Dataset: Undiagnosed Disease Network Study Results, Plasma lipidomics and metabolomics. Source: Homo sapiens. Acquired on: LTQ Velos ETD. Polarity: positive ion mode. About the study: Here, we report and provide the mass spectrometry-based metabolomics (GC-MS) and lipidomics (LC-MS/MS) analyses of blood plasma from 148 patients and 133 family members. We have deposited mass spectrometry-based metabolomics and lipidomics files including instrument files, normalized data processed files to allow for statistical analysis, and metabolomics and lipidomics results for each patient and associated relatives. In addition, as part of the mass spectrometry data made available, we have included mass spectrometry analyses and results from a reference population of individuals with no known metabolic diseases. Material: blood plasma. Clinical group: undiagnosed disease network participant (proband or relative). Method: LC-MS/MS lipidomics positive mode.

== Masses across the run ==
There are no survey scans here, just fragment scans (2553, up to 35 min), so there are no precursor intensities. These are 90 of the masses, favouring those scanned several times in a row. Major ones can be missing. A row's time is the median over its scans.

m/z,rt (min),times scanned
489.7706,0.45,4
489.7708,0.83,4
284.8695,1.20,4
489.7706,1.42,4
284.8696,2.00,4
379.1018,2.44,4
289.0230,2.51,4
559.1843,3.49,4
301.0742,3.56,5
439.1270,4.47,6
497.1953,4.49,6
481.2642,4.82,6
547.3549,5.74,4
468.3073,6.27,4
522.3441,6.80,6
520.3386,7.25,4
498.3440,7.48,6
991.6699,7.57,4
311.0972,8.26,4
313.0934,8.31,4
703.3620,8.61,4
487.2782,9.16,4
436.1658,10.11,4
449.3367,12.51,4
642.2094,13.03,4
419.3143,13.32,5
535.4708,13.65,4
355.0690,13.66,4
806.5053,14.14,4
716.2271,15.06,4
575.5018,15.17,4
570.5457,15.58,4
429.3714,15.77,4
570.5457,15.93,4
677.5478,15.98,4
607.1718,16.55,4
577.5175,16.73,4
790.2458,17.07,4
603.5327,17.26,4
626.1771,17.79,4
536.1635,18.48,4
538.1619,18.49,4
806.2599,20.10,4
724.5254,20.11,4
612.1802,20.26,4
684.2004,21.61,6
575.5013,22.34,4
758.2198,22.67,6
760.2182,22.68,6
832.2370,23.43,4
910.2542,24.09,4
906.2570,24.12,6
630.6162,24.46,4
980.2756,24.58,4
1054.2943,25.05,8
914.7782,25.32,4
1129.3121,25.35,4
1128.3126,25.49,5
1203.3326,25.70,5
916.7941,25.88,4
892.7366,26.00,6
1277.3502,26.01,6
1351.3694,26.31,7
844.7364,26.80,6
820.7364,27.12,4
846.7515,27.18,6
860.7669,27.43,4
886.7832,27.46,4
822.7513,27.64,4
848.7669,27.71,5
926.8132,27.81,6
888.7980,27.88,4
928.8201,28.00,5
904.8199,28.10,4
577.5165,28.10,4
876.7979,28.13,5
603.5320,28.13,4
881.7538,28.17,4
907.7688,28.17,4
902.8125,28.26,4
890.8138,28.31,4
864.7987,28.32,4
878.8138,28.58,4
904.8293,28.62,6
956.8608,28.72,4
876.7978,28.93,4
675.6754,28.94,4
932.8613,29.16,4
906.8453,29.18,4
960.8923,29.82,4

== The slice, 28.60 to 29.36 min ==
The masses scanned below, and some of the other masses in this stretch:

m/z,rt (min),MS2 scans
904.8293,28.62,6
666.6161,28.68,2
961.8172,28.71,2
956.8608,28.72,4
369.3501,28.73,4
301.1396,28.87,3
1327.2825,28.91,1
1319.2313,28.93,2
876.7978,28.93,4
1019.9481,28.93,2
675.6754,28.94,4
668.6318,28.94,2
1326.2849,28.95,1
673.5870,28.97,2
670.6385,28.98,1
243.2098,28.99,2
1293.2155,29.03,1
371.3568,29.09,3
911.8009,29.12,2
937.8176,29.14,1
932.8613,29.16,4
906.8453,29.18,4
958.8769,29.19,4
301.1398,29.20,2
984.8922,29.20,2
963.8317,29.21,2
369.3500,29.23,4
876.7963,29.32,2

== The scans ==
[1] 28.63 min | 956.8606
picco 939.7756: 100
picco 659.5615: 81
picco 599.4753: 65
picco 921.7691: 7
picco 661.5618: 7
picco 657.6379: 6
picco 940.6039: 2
Ion formula probably C61H114NO6+. Some main peaks are unassigned, so the spectrum may be mixed.

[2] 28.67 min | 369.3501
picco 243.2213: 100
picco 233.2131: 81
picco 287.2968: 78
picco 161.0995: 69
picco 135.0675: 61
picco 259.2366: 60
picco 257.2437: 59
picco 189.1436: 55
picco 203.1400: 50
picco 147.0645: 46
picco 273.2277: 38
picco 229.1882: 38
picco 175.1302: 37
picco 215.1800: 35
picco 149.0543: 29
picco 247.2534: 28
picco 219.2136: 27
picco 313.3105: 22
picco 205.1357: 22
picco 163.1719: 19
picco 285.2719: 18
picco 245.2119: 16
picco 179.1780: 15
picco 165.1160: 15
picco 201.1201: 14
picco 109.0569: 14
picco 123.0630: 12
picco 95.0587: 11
Ion formula C27H45+; adduct and structure open. This scan alone may not settle the call. Some main peaks are unassigned, so the spectrum may be mixed.

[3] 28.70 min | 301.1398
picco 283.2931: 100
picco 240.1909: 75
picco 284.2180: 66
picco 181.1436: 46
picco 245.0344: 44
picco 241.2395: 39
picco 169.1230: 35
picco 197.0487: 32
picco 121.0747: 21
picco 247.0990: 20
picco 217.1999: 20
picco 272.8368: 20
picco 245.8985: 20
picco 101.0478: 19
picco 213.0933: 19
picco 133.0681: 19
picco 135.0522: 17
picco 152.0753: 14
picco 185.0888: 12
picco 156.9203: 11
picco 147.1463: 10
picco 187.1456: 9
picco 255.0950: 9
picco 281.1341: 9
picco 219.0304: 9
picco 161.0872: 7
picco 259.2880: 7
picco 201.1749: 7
Ion formula probably C16H22NaO4+. This scan alone may not settle the call.

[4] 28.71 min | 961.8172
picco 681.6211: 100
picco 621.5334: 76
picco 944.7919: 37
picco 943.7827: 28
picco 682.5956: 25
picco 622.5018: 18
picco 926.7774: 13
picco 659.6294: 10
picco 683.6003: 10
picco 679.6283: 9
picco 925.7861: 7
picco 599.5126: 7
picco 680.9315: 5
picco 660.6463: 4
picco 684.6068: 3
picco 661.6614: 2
Ion formula C61H110NaO6+; adduct and structure open. This scan alone may not settle the call.

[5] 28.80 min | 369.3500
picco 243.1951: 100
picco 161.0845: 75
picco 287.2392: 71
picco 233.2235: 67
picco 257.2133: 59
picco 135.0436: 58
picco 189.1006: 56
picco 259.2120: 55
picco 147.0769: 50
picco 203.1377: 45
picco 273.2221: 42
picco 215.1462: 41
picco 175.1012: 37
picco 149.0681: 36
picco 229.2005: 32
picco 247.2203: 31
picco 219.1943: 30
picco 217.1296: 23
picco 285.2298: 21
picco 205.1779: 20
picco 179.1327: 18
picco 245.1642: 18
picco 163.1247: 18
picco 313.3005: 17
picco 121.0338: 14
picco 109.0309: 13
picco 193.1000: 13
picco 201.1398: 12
Ion formula C27H45+; adduct and structure open. This scan alone may not settle the call. Some main peaks are unassigned, so the spectrum may be mixed.

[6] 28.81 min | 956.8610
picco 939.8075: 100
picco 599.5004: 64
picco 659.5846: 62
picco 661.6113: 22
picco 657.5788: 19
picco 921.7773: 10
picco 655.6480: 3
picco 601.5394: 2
Ion formula probably C61H114NO6+. This scan alone may not settle the call.
Peak assignments: 661.6113 = C43H81O4+ | 659.5846 = C42H77NO4+• | 657.5788 = C43H77O4+ | 599.5004 = C39H67O4+

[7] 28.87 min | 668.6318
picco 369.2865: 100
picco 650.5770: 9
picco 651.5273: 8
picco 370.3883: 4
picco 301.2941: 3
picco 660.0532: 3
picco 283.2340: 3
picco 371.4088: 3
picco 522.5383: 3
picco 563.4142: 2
Ion formula probably C45H82NO2+. This scan alone may not settle the call. Some main peaks are unassigned, so the spectrum may be mixed.

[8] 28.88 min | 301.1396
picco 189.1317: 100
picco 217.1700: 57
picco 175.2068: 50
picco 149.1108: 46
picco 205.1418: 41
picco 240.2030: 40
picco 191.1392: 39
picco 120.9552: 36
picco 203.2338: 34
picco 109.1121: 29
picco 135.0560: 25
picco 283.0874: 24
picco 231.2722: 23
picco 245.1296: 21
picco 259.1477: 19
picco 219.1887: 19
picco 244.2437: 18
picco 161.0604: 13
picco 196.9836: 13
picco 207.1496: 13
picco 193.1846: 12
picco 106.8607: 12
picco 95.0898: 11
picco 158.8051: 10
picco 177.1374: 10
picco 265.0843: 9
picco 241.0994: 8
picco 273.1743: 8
Ion formula C16H22NaO4+; adduct and structure open. This scan alone may not settle the call. Some main peaks are unassigned, so the spectrum may be mixed.

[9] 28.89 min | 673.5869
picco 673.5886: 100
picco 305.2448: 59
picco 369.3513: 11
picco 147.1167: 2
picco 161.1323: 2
C45H78NaO2+; most likely C45H78O2 as [M+Na]+. No structure assigned. Likely class: Steroids and steroid derivatives.
Peak assignments: 673.5886 = precursor | 369.3513 = C27H45+ | 305.2448 = C18H34NaO2+

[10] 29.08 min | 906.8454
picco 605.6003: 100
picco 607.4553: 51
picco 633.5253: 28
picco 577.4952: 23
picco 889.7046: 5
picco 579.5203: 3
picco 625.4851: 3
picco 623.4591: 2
Ion formula probably C57H112NO6+. Some main peaks are unassigned, so the spectrum may be mixed.

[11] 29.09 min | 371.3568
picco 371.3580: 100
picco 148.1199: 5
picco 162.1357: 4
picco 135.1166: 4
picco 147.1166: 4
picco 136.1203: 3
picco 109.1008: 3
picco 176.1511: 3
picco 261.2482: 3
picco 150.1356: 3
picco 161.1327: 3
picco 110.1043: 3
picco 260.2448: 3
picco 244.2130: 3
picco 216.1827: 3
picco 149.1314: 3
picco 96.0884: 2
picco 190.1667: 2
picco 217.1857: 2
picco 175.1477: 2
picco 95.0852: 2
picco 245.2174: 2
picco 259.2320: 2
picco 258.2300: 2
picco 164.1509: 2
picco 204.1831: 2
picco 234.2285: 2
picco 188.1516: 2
Fragments with one fitting formula: 161.1327 C12H17+, 147.1166 C11H15+, 135.1166 C10H15+, 109.1008 C8H13+, 95.0852 C7H11+.

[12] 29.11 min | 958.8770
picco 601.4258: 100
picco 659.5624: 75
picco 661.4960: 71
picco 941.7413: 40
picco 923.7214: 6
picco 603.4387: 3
Ion formula probably C61H116NO6+. Some main peaks are unassigned, so the spectrum may be mixed.

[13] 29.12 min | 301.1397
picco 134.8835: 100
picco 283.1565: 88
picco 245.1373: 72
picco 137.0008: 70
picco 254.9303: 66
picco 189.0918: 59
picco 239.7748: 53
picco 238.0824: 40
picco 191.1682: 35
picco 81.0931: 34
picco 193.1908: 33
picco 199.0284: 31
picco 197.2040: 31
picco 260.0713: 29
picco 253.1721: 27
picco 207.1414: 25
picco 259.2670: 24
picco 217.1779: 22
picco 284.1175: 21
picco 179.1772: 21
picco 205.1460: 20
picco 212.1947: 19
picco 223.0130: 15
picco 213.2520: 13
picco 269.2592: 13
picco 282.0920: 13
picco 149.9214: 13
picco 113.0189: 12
Ion formula probably C16H22NaO4+. This scan alone may not settle the call.

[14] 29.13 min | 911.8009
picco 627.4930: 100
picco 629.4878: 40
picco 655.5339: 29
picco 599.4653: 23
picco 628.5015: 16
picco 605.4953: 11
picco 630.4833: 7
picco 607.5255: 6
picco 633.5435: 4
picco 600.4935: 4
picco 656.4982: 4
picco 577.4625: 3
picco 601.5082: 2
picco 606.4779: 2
C57H108NaO6+; most likely C57H108O6 as [M+Na]+. No structure assigned. Likely class: Glycerolipids. This scan alone may not settle the call.
Peak assignments: 628.5015 = C38H69NaO5+• | 627.4930 = C38H68NaO5+ | 607.5255 = C36H72NaO5+ | 599.4653 = C36H64NaO5+

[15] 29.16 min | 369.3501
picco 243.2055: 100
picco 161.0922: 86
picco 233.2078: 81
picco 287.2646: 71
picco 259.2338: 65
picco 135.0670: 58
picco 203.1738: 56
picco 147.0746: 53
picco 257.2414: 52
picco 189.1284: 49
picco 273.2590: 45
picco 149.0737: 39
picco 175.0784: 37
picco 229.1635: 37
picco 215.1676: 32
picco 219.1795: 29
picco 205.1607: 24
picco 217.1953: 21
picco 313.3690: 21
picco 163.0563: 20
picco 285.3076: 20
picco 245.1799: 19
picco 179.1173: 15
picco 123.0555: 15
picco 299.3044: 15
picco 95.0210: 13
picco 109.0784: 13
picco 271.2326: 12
Ion formula probably C27H45+. This scan alone may not settle the call. Some main peaks are unassigned, so the spectrum may be mixed.

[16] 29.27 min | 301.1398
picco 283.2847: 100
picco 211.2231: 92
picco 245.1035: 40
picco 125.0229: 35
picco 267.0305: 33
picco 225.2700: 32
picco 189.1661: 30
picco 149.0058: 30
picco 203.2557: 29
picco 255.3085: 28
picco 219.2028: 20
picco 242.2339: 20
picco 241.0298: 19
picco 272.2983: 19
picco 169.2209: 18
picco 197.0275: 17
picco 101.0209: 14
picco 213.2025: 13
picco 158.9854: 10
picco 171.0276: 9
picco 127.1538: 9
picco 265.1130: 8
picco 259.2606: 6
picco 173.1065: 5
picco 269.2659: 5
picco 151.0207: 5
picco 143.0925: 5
Fragments with one fitting formula: 173.1065 C11H13N2+, 125.0229 C6H5O3+.

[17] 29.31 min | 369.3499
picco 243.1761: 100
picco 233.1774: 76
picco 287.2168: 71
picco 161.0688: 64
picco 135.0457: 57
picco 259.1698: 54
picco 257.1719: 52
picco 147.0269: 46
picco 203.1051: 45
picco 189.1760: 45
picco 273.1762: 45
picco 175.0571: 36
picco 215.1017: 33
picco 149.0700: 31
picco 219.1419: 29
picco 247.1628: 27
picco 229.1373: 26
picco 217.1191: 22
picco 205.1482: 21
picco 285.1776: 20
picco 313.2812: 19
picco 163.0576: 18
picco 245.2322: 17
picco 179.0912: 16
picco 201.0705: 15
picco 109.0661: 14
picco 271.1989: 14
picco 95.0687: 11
Ion formula C27H45+; adduct and structure open. This scan alone may not settle the call. Some main peaks are unassigned, so the spectrum may be mixed.

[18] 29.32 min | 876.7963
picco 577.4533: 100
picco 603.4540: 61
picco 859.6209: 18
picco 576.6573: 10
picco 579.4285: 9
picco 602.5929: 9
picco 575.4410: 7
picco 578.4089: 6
Ion formula C55H106NO6+; adduct and structure open. This scan alone may not settle the call. Some main peaks are unassigned, so the spectrum may be mixed.

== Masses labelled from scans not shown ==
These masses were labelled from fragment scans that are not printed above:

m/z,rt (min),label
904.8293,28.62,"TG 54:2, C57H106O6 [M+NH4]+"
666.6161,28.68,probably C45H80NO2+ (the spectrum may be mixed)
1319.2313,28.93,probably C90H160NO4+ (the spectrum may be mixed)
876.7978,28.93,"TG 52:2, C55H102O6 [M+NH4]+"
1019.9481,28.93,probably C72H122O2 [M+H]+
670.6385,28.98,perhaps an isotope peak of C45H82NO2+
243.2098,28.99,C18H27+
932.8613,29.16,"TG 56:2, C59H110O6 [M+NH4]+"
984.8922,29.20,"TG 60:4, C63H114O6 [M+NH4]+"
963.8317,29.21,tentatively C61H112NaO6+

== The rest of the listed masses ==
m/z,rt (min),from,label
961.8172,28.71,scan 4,probably C61H110NaO6+
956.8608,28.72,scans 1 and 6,tentatively C61H114NO6+ (the spectrum may be mixed)
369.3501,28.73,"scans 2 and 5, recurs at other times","probably C27H45+ (the spectrum may be mixed) (perhaps background, or a peak's tail)"
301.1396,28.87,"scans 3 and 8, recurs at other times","tentatively C16H22NaO4+ (perhaps background, or a peak's tail)"
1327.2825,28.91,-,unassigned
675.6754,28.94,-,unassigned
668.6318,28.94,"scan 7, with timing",probably [M+NH4]+ of the molecule that gives 673.5870 (C45H78O2)
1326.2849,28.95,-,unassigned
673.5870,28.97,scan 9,probably C45H78O2 [M+Na]+
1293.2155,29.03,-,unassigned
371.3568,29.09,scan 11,unassigned
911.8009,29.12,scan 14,probably C57H108O6 [M+Na]+
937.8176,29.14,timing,probably [M+Na]+ of the molecule that gives 932.8613 (TG 56:2)
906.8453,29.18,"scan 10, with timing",probably [M+NH4]+ of the molecule that gives 911.8009 (C57H108O6)
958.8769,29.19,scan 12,tentatively C61H116NO6+ (the spectrum may be mixed)
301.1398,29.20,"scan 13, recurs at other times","tentatively C16H22NaO4+ (perhaps background, or a peak's tail)"
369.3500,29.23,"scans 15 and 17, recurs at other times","tentatively C27H45+ (the spectrum may be mixed) (perhaps background, or a peak's tail)"
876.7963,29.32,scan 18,probably C55H106NO6+ (the spectrum may be mixed)

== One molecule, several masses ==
- At 28.97 min, 2 masses probably come from one molecule, C45H78O2: 673.5870 [M+Na]+ and 668.6318 [M+NH4]+.
- At 29.12 min, 2 masses probably come from one molecule, C57H108O6: 911.8009 [M+Na]+ and 906.8453 [M+NH4]+.
- At 29.16 min, 2 masses probably come from one molecule, TG 56:2 (C59H110O6): 932.8613 [M+NH4]+ and 937.8176 [M+Na]+.